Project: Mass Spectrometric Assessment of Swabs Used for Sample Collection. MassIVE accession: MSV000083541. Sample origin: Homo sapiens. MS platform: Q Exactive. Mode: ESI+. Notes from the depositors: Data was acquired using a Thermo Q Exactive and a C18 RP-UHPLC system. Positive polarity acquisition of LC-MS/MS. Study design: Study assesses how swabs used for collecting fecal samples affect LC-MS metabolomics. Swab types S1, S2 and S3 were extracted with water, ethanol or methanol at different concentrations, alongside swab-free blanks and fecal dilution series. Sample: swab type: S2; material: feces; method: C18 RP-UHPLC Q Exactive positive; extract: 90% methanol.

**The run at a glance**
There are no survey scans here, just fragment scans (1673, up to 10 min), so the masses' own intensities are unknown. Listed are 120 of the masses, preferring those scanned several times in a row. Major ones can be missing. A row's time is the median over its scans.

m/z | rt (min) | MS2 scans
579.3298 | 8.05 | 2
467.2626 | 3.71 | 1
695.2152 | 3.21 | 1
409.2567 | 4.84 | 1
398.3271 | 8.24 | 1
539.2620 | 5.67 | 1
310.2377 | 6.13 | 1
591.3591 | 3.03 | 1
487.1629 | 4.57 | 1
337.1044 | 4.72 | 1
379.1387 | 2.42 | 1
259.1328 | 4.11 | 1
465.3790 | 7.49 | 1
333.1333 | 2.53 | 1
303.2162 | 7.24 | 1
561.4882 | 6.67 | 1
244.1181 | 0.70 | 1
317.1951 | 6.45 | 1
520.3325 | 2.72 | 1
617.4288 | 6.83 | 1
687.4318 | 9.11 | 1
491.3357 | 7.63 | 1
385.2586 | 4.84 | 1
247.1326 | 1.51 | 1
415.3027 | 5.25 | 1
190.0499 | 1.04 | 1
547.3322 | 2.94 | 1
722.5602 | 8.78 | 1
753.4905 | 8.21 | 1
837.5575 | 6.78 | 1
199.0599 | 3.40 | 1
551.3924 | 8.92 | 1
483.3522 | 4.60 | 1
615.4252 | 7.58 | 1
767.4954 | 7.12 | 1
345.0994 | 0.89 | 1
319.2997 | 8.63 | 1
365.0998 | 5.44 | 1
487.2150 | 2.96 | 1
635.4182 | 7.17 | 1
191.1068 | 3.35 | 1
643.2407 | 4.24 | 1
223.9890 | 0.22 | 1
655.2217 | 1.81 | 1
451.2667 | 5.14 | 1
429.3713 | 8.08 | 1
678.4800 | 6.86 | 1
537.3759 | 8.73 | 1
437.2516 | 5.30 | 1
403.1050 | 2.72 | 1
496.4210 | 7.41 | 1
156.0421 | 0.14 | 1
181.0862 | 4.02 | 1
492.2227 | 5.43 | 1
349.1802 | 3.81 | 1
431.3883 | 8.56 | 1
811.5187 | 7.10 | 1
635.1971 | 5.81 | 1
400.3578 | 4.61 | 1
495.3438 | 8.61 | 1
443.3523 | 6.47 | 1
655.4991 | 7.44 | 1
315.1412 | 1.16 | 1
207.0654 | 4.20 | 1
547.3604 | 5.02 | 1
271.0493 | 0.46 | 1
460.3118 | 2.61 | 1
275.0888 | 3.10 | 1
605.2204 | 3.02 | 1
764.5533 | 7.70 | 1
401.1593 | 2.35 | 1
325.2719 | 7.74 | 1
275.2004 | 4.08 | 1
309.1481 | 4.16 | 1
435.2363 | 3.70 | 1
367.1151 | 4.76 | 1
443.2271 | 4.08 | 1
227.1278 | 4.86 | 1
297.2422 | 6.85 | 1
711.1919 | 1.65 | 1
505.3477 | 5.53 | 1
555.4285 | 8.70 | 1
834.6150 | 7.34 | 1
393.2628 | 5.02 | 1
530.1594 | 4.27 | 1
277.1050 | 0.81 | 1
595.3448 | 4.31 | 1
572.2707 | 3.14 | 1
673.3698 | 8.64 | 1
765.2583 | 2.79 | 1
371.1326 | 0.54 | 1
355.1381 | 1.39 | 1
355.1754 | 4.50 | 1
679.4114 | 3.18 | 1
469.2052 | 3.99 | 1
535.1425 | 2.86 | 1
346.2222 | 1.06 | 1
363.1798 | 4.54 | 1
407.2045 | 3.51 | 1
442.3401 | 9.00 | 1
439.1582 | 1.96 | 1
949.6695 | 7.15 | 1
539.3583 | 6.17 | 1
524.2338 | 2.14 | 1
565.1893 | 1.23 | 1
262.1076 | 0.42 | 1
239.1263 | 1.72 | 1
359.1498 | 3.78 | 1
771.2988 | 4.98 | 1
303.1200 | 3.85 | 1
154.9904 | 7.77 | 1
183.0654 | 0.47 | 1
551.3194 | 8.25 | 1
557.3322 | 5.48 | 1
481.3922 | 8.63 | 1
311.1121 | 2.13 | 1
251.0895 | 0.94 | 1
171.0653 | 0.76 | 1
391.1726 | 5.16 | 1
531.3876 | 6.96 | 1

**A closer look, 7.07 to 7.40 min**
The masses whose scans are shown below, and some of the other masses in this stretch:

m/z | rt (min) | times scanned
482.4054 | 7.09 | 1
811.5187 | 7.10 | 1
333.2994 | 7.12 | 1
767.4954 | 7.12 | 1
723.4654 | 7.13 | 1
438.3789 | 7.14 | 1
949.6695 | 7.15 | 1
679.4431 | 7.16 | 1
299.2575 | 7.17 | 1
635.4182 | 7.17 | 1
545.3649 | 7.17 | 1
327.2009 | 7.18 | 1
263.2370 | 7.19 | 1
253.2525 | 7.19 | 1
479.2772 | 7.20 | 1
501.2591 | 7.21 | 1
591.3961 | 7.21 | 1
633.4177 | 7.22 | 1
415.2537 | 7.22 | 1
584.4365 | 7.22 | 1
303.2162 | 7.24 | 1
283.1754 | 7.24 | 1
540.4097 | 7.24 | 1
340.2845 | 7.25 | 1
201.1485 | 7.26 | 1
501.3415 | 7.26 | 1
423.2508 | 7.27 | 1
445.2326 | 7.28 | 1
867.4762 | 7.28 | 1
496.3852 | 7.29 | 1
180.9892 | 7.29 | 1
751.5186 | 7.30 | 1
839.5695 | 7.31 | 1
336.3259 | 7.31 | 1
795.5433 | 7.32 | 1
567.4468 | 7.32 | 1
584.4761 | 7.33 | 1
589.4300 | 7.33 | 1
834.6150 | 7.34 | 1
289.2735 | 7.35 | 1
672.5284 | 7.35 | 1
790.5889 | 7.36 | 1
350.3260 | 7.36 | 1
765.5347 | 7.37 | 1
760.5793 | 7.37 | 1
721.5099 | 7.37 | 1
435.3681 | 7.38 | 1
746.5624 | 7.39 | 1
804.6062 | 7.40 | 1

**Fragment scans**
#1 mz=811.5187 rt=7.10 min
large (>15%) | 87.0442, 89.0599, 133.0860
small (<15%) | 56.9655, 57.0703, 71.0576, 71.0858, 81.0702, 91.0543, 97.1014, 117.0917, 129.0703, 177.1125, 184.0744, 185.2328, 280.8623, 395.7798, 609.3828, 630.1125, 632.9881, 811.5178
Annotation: Best ion formula, uncertain: C39H80KO14+. This ion alone may not settle the call. (p = 0.74).
Peak assignments: m/z 57.0703 C4H9+; m/z 71.0858 C5H11+; m/z 81.0702 C6H9+; m/z 87.0442 C4H7O2+; m/z 89.0599 C4H9O2+; m/z 91.0543 C7H7+; m/z 97.1014 C7H13+; m/z 117.0917 C6H13O2+; m/z 129.0703 C10H9+; m/z 133.0860 C6H13O3+; m/z 177.1125 C8H17O4+; m/z 811.5178 C39H80KO14+ (precursor)

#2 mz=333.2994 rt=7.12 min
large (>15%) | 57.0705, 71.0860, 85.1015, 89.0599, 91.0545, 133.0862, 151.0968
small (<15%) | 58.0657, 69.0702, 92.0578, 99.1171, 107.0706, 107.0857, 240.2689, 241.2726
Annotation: [M+H]+ of C19H40O4; a weak lead is 2-[2-(2-tridecoxyethoxy)ethoxy]ethanol, CCCCCCCCCCCCCOCCOCCOCCO or something close to it. (p = 0.57). Class: Organooxygen compounds.
Peak assignments: m/z 57.0705 C4H9+; m/z 69.0702 C5H9+; m/z 71.0860 C5H11+; m/z 85.1015 C6H13+; m/z 91.0545 C7H7+; m/z 107.0706 C4H11O3+; m/z 151.0968 C6H15O4+

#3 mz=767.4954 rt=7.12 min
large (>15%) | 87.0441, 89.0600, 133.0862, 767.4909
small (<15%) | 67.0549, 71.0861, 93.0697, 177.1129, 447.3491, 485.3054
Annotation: By mass alone: 133.0862 C6H13O3+, 93.0697 C7H9+, 89.0600 C4H9O2+, 87.0441 C4H7O2+. Often a marker: 133.0862 (polyethylene glycol unit), 89.0600 (polyethylene glycol unit); isomers are possible.

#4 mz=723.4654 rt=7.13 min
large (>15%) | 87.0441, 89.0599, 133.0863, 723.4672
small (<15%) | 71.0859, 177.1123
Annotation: By mass alone: 133.0863 C6H13O3+, 89.0599 C4H9O2+, 87.0441 C4H7O2+. Often a marker: 133.0863 (polyethylene glycol unit), 89.0599 (polyethylene glycol unit); isomers are possible.

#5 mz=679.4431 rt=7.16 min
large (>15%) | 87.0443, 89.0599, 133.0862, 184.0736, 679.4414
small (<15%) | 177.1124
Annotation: By mass alone: 133.0862 C6H13O3+, 89.0599 C4H9O2+, 87.0443 C4H7O2+. Often a marker: 133.0862 (polyethylene glycol unit), 89.0599 (polyethylene glycol unit); isomers are possible. Candidate ion formulas, none certain: C38H63O10+, score 0.41.

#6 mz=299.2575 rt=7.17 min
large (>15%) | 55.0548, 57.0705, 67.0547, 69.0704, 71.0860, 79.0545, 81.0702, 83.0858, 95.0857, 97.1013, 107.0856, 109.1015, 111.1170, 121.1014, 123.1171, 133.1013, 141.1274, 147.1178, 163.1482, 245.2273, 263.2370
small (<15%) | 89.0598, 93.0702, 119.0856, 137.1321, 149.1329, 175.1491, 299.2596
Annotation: Likely formula C18H34O3 ([M+H]+, ion C18H35O3+). (p = 0.83). Class: Fatty Acyls.
Peak assignments: m/z 55.0548 C4H7+; m/z 57.0705 C4H9+; m/z 67.0547 C5H7+; m/z 69.0704 C5H9+; m/z 71.0860 C5H11+; m/z 79.0545 C6H7+; m/z 81.0702 C6H9+; m/z 83.0858 C6H11+; m/z 93.0702 C7H9+; m/z 95.0857 C7H11+; m/z 97.1013 C7H13+; m/z 107.0856 C8H11+; m/z 109.1015 C8H13+; m/z 111.1170 C8H15+; m/z 119.0856 C9H11+; m/z 121.1014 C9H13+; m/z 123.1171 C9H15+; m/z 133.1013 C10H13+; m/z 137.1321 C10H17+; m/z 141.1274 C9H17O+; m/z 147.1178 C11H15+; m/z 149.1329 C11H17+; m/z 163.1482 C12H19+; m/z 245.2273 C18H29+ (3 H2O lost); m/z 263.2370 C18H31O+ (2 H2O lost); m/z 299.2596 C18H35O3+ (precursor)

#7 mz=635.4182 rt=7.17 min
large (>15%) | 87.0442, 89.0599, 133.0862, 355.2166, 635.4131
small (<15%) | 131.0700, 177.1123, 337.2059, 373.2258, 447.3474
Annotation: By mass alone: 133.0862 C6H13O3+, 89.0599 C4H9O2+, 87.0442 C4H7O2+. Often a marker: 133.0862 (polyethylene glycol unit), 89.0599 (polyethylene glycol unit); isomers are possible. Candidate ion formulas, none certain: C33H65O7P2+, score 0.11.

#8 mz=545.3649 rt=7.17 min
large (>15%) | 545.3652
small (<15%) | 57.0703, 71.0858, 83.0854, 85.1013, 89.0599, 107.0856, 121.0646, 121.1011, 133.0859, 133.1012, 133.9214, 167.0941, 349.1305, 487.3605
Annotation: [M+Na]+ of C27H54O9; a weak lead is CCCCCCCCCCCCCOCCOCCOCCOCCOCCOCCOCC(=O)O or something close to it. (p = 0.69).
Peak assignments: m/z 57.0703 C4H9+; m/z 71.0858 C5H11+; m/z 83.0854 C6H11+; m/z 85.1013 C6H13+; m/z 89.0599 C4H9O2+; m/z 107.0856 C8H11+; m/z 121.0646 C8H9O+; m/z 121.1011 C9H13+; m/z 133.0859 C6H13O3+; m/z 133.1012 C10H13+; m/z 487.3605 C25H52NaO7+ (C2H2O2 lost); m/z 545.3652 C27H54NaO9+ (precursor)

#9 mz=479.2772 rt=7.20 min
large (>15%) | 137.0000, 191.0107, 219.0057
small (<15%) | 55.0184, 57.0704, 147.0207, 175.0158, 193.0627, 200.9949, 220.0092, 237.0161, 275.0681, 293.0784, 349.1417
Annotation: Candidate ion formulas, none certain: C23H44O8P+, score 0.73; C28H40NaO5+, score 0.11. The first would be C23H43O8P as [M+H]+. Assuming C23H44O8P+: assigned product ions: 349.1417 C15H26O7P+, 293.0784 C11H18O7P+, 237.0161 C7H10O7P+, 219.0057 C7H8O6P+, 200.9949 C7H6O5P+, 193.0627 C7H14O4P+, 191.0107 C6H8O5P+, 147.0207 C5H8O3P+, 137.0000 C3H6O4P+, 55.0184 C3H3O+.

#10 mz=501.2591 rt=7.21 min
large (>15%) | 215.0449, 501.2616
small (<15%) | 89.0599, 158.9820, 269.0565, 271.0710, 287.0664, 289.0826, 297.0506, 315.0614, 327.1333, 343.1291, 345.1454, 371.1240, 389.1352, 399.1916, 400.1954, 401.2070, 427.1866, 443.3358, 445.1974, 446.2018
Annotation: Precursor loses C4H8 to 445.1974. Candidate ion formulas, none certain: C27H37N2O7+, score 0.42.

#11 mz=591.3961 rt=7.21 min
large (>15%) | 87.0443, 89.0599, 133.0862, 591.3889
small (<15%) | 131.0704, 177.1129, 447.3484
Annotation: Best ion formula, uncertain: C29H58NaO10+. The selected precursor is its M+2 isotope peak. (p = 0.52)

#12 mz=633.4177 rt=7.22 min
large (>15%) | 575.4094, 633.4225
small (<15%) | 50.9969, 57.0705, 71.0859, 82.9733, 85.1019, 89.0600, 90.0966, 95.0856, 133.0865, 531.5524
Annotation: Composition C31H62NaO11+; not identified further. (p = 0.97). Class: Carboxylic acids and derivatives. This ion alone may not settle the call.
Peak assignments: m/z 57.0705 C4H9+; m/z 71.0859 C5H11+; m/z 82.9733 CNaO3+; m/z 85.1019 C6H13+; m/z 89.0600 C4H9O2+; m/z 95.0856 C7H11+; m/z 133.0865 C6H13O3+; m/z 633.4225 C31H62NaO11+ (precursor)

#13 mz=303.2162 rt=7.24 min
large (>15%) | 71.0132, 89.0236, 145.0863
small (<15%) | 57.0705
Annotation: [M+H]+ of C16H30O5; best candidate, uncertain: dibutyl 2-butoxybutanedioate, CCCCOC(=O)CC(OCCCC)C(=O)OCCCC. (p = 0.60).
Ranked candidates for C16H30O5 [M+H]+: dibutyl 2-butoxybutanedioate, CCCCOC(=O)CC(OCCCC)C(=O)OCCCC: 0.60; bis(2-methylpropyl) 2-(2-methylpropoxy)butanedioate, CC(C)COC(=O)CC(OCC(C)C)C(=O)OCC(C)C: 0.09; other: 0.31
Peak assignments: m/z 57.0705 C4H9+; m/z 71.0132 C3H3O2+; m/z 89.0236 C3H5O3+; m/z 145.0863 C7H13O3+

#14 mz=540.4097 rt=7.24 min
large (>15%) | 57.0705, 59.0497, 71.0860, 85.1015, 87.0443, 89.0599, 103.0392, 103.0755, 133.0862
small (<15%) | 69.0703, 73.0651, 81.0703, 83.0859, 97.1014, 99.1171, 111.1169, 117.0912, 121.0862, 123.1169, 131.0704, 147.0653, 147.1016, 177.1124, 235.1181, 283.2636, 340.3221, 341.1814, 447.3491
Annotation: Appears at about the same time as scan 8, and the two masses fit one molecule, C27H54O9, as [M+Na]+ there and [M+NH4]+ here. [M+NH4]+ of C27H54O9; a weak lead is CCCCCCCCCCCCCOCCOCCOCCOCCOCCOCCOCC(=O)O or something close to it. (p = 0.68). Class: Carboxylic acids and derivatives.
Peak assignments: m/z 57.0705 C4H9+; m/z 59.0497 C3H7O+; m/z 69.0703 C5H9+; m/z 71.0860 C5H11+; m/z 81.0703 C6H9+; m/z 83.0859 C6H11+; m/z 85.1015 C6H13+; m/z 87.0443 C4H7O2+; m/z 89.0599 C4H9O2+; m/z 97.1014 C7H13+; m/z 99.1171 C7H15+; m/z 103.0392 C4H7O3+; m/z 103.0755 C5H11O2+; m/z 117.0912 C6H13O2+; m/z 121.0862 C5H13O3+; m/z 123.1169 C9H15+; m/z 131.0704 C6H11O3+; m/z 133.0862 C6H13O3+; m/z 147.0653 C6H11O4+; m/z 147.1016 C7H15O3+; m/z 177.1124 C8H17O4+; m/z 235.1181 C10H19O6+; m/z 283.2636 C18H35O2+; m/z 341.1814 C14H29O9+

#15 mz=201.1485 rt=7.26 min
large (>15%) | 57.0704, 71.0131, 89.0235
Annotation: Likely formula C11H20O3 ([M+H]+, ion C11H21O3+). (p = 0.88).
Ranked candidates for C11H20O3 [M+H]+: octyl 3-oxopropanoate, CCCCCCCCOC(=O)CC=O: 0.11; butyl 3-butoxyprop-2-enoate, CCCCOC=CC(=O)OCCCC: 0.09; other: 0.80
Peak assignments: m/z 57.0704 C4H9+; m/z 71.0131 C3H3O2+; m/z 89.0235 C3H5O3+

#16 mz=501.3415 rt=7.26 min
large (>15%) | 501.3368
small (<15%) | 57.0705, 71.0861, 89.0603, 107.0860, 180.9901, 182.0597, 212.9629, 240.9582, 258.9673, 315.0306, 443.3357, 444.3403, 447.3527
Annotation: By mass alone: 107.0860 C8H11+, 89.0603 C4H9O2+, 71.0861 C5H11+, 57.0705 C4H9+. Often a marker: 89.0603 (polyethylene glycol unit); isomers are possible.

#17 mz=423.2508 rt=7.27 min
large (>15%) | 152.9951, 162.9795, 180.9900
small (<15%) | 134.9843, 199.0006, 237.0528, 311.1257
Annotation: [M+H]+ of C20H39O7P; best candidate, uncertain: dibutyl 2-dibutoxyphosphorylbutanedioate, CCCCOC(=O)CC(C(=O)OCCCC)P(=O)(OCCCC)OCCCC. (p = 0.64). Class: Organic phosphonic acids and derivatives.
Ranked candidates for C20H39O7P [M+H]+: dibutyl 2-dibutoxyphosphorylbutanedioate, CCCCOC(=O)CC(C(=O)OCCCC)P(=O)(OCCCC)OCCCC: 0.64; other: 0.36
Peak assignments: m/z 152.9951 C3H6O5P+; m/z 162.9795 C4H4O5P+; m/z 180.9900 C4H6O6P+; m/z 237.0528 C8H14O6P+

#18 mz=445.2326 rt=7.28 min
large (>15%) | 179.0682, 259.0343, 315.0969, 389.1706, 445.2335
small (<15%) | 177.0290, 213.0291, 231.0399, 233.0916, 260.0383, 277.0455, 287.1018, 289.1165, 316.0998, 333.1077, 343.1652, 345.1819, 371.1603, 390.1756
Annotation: Comes out with scan 17, and together they fit one molecule, C20H39O7P, as [M+H]+ there and [M+Na]+ here. [M+Na]+ of C20H39O7P; best candidate, uncertain: dibutyl 2-dibutoxyphosphorylbutanedioate, CCCCOC(=O)CC(C(=O)OCCCC)P(=O)(OCCCC)OCCCC. (p = 0.54). Class: Organic phosphonic acids and derivatives.
Ranked candidates for C20H39O7P [M+Na]+: dibutyl 2-dibutoxyphosphorylbutanedioate, CCCCOC(=O)CC(C(=O)OCCCC)P(=O)(OCCCC)OCCCC: 0.54; CC(C)COC(=O)CC(C(=O)OCC(C)C)P(=O)(OCC(C)C)OCC(C)C (in silico): 0.06; other: 0.40
Peak assignments: m/z 177.0290 C4H11NaO4P+; m/z 179.0682 C8H12NaO3+; m/z 213.0291 C7H11NaO4P+; m/z 231.0399 C7H13NaO5P+; m/z 233.0916 C8H19NaO4P+; m/z 259.0343 C8H13NaO6P+; m/z 277.0455 C8H15NaO7P+; m/z 287.1018 C11H21NaO5P+; m/z 315.0969 C12H21NaO6P+; m/z 333.1077 C12H23NaO7P+; m/z 343.1652 C15H29NaO5P+; m/z 371.1603 C16H29NaO6P+ (C4H10O lost); m/z 389.1706 C16H31NaO7P+ (C4H8 lost); m/z 445.2335 C20H39NaO7P+ (precursor)

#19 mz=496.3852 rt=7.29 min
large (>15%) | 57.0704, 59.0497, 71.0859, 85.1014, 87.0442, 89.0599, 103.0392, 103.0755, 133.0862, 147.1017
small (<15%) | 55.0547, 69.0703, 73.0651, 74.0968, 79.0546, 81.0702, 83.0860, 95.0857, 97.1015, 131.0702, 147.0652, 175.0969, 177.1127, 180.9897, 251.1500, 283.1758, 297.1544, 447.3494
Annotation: [M+NH4]+ of C25H50O8; a weak lead is CCCCCCCCCCCCCOCCOCCOCCOCCOCCOCC(=O)O or something close to it. (p = 0.60). Class: Carboxylic acids and derivatives.
Peak assignments: m/z 55.0547 C4H7+; m/z 57.0704 C4H9+; m/z 59.0497 C3H7O+; m/z 69.0703 C5H9+; m/z 71.0859 C5H11+; m/z 73.0651 C4H9O+; m/z 79.0546 C6H7+; m/z 81.0702 C6H9+; m/z 83.0860 C6H11+; m/z 85.1014 C6H13+; m/z 87.0442 C4H7O2+; m/z 89.0599 C4H9O2+; m/z 95.0857 C7H11+; m/z 97.1015 C7H13+; m/z 103.0392 C4H7O3+; m/z 103.0755 C5H11O2+; m/z 131.0702 C6H11O3+; m/z 133.0862 C6H13O3+; m/z 147.0652 C6H11O4+; m/z 147.1017 C7H15O3+; m/z 175.0969 C8H15O4+; m/z 177.1127 C8H17O4+; m/z 251.1500 C11H23O6+; m/z 283.1758 C12H27O7+; m/z 297.1544 C12H25O8+

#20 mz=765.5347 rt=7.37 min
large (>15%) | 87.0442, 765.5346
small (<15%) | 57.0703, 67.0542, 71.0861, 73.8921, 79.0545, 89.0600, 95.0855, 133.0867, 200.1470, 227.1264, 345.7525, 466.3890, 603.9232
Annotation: Likely formula C38H78O13 ([M+Na]+, ion C38H78NaO13+). (p = 0.91). Class: Organooxygen compounds. This ion alone may not settle the call.
Peak assignments: m/z 57.0703 C4H9+; m/z 67.0542 C5H7+; m/z 71.0861 C5H11+; m/z 79.0545 C6H7+; m/z 87.0442 C4H7O2+; m/z 89.0600 C4H9O2+; m/z 95.0855 C7H11+; m/z 133.0867 C6H13O3+; m/z 227.1264 C10H20NaO4+; m/z 765.5346 C38H78NaO13+ (precursor)

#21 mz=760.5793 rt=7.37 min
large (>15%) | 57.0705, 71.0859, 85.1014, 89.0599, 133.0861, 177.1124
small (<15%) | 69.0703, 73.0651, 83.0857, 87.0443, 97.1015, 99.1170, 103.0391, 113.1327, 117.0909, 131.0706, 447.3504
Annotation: Appears at about the same time as scan 20, and the two masses fit one molecule, C38H78O13, as [M+Na]+ there and [M+NH4]+ here. [M+NH4]+ of C38H78O13; a weak lead is CCCCCCCCCCCCCCOCCOCCOCCOCCOCCOCCOCCOCCOCCOCCOCCOCCO or something close to it. (p = 0.53). Class: Organooxygen compounds.
Peak assignments: m/z 57.0705 C4H9+; m/z 71.0859 C5H11+; m/z 73.0651 C4H9O+; m/z 85.1014 C6H13+; m/z 87.0443 C4H7O2+; m/z 89.0599 C4H9O2+; m/z 103.0391 C4H7O3+; m/z 117.0909 C6H13O2+; m/z 131.0706 C6H11O3+; m/z 133.0861 C6H13O3+; m/z 177.1124 C8H17O4+

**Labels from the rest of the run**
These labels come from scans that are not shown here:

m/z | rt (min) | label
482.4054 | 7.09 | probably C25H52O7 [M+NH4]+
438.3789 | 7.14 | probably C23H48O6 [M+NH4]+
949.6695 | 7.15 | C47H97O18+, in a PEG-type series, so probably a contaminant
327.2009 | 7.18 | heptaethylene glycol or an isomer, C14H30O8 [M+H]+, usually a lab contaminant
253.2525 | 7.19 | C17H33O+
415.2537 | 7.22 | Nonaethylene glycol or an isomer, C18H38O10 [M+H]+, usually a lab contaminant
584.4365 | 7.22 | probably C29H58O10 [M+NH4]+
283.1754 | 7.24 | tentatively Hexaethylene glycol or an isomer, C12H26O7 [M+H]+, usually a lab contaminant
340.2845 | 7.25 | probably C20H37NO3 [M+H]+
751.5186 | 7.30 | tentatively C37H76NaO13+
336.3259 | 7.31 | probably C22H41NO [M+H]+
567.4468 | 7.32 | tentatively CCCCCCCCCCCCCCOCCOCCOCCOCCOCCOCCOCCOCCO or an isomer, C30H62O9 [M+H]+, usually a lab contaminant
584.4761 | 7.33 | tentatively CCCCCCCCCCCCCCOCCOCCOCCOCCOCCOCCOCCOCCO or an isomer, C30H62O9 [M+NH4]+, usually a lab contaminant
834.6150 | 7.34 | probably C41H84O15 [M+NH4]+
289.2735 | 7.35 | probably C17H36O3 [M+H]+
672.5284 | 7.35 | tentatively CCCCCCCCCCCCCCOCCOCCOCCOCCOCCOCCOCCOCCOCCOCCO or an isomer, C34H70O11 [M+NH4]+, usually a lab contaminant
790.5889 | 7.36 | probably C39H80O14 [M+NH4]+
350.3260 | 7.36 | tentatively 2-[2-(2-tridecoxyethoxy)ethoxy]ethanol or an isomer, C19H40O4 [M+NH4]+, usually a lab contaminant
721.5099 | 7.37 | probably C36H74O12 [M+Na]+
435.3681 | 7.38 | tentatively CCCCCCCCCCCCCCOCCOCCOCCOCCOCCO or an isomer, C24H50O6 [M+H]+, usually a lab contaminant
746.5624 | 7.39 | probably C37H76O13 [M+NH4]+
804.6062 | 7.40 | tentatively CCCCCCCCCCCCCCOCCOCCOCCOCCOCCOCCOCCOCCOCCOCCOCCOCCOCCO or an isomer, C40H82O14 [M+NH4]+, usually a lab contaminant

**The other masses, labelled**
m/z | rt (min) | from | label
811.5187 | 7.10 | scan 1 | tentatively C39H80KO14+
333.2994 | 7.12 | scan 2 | tentatively 2-[2-(2-tridecoxyethoxy)ethoxy]ethanol or an isomer, C19H40O4 [M+H]+, usually a lab contaminant
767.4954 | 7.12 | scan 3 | unassigned
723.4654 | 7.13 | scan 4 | unassigned
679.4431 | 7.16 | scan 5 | unassigned
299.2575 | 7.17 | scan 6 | probably C18H34O3 [M+H]+
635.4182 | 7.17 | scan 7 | unassigned
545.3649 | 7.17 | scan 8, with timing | probably [M+Na]+ of the molecule that gives 540.4097 (tentatively CCCCCCCCCCCCCOCCOCCOCCOCCOCCOCCOCC(=O)O or an isomer), usually a lab contaminant
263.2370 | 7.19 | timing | probably [M+H-2H2O]+ of the molecule that gives 299.2575 (C18H34O3)
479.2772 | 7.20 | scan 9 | unassigned
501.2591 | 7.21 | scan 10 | unassigned
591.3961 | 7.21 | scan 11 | perhaps an isotope peak of C29H58NaO10+
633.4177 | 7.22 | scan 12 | probably C31H62NaO11+
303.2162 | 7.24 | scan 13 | tentatively dibutyl 2-butoxybutanedioate, C16H30O5 [M+H]+, usually a lab contaminant
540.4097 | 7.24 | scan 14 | tentatively CCCCCCCCCCCCCOCCOCCOCCOCCOCCOCCOCC(=O)O or an isomer, C27H54O9 [M+NH4]+, usually a lab contaminant
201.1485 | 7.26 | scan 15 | probably C11H20O3 [M+H]+
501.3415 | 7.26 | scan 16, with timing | probably [M+Na]+ of the molecule that gives 496.3852 (tentatively CCCCCCCCCCCCCOCCOCCOCCOCCOCCOCC(=O)O or an isomer), usually a lab contaminant
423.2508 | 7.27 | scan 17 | tentatively dibutyl 2-dibutoxyphosphorylbutanedioate, C20H39O7P [M+H]+, usually a lab contaminant
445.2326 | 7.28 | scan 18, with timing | probably [M+Na]+ of the molecule that gives 423.2508 (tentatively dibutyl 2-dibutoxyphosphorylbutanedioate), usually a lab contaminant
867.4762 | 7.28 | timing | probably [2M+Na]+ of the molecule that gives 423.2508 (tentatively dibutyl 2-dibutoxyphosphorylbutanedioate), usually a lab contaminant
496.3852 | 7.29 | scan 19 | tentatively CCCCCCCCCCCCCOCCOCCOCCOCCOCCOCC(=O)O or an isomer, C25H50O8 [M+NH4]+, usually a lab contaminant
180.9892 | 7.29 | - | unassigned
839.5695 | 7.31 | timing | probably [M+Na]+ of the molecule that gives 834.6150 (C41H84O15)
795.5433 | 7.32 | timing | probably [M+Na]+ of the molecule that gives 790.5889 (C39H80O14)
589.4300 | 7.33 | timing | probably [M+Na]+ of the molecule that gives 567.4468 (tentatively CCCCCCCCCCCCCCOCCOCCOCCOCCOCCOCCOCCOCCO or an isomer), usually a lab contaminant
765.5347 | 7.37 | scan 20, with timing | probably [M+Na]+ of the molecule that gives 760.5793 (C38H78O13), usually a lab contaminant
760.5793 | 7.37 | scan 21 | tentatively CCCCCCCCCCCCCCOCCOCCOCCOCCOCCOCCOCCOCCOCCOCCOCCOCCO or an isomer, C38H78O13 [M+NH4]+, usually a lab contaminant

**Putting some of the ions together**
- At 7.17 min, 2 masses probably come from one molecule, C18H34O3: 299.2575 [M+H]+ and 263.2370 [M+H-2H2O]+.
- At 7.24 min, 2 masses probably come from one molecule, tentatively CCCCCCCCCCCCCOCCOCCOCCOCCOCCOCCOCC(=O)O or an isomer (C27H54O9), usually a lab contaminant: 540.4097 [M+NH4]+ and 545.3649 [M+Na]+.
- At 7.27 min, 3 masses probably come from one molecule, tentatively dibutyl 2-dibutoxyphosphorylbutanedioate (C20H39O7P), usually a lab contaminant: 423.2508 [M+H]+, 445.2326 [M+Na]+ and 867.4762 [2M+Na]+.
- At 7.29 min, 2 masses probably come from one molecule, tentatively CCCCCCCCCCCCCOCCOCCOCCOCCOCCOCC(=O)O or an isomer (C25H50O8), usually a lab contaminant: 496.3852 [M+NH4]+ and 501.3415 [M+Na]+.
- At 7.32 min, 2 masses probably come from one molecule, tentatively CCCCCCCCCCCCCCOCCOCCOCCOCCOCCOCCOCCOCCO or an isomer (C30H62O9), usually a lab contaminant: 567.4468 [M+H]+ and 589.4300 [M+Na]+.
- At 7.34 min, 2 masses probably come from one molecule, C41H84O15: 834.6150 [M+NH4]+ and 839.5695 [M+Na]+.
- At 7.36 min, 2 masses probably come from one molecule, C39H80O14: 790.5889 [M+NH4]+ and 795.5433 [M+Na]+.
- At 7.37 min, 2 masses probably come from one molecule, tentatively CCCCCCCCCCCCCCOCCOCCOCCOCCOCCOCCOCCOCCOCCOCCOCCOCCO or an isomer (C38H78O13), usually a lab contaminant: 760.5793 [M+NH4]+ and 765.5347 [M+Na]+.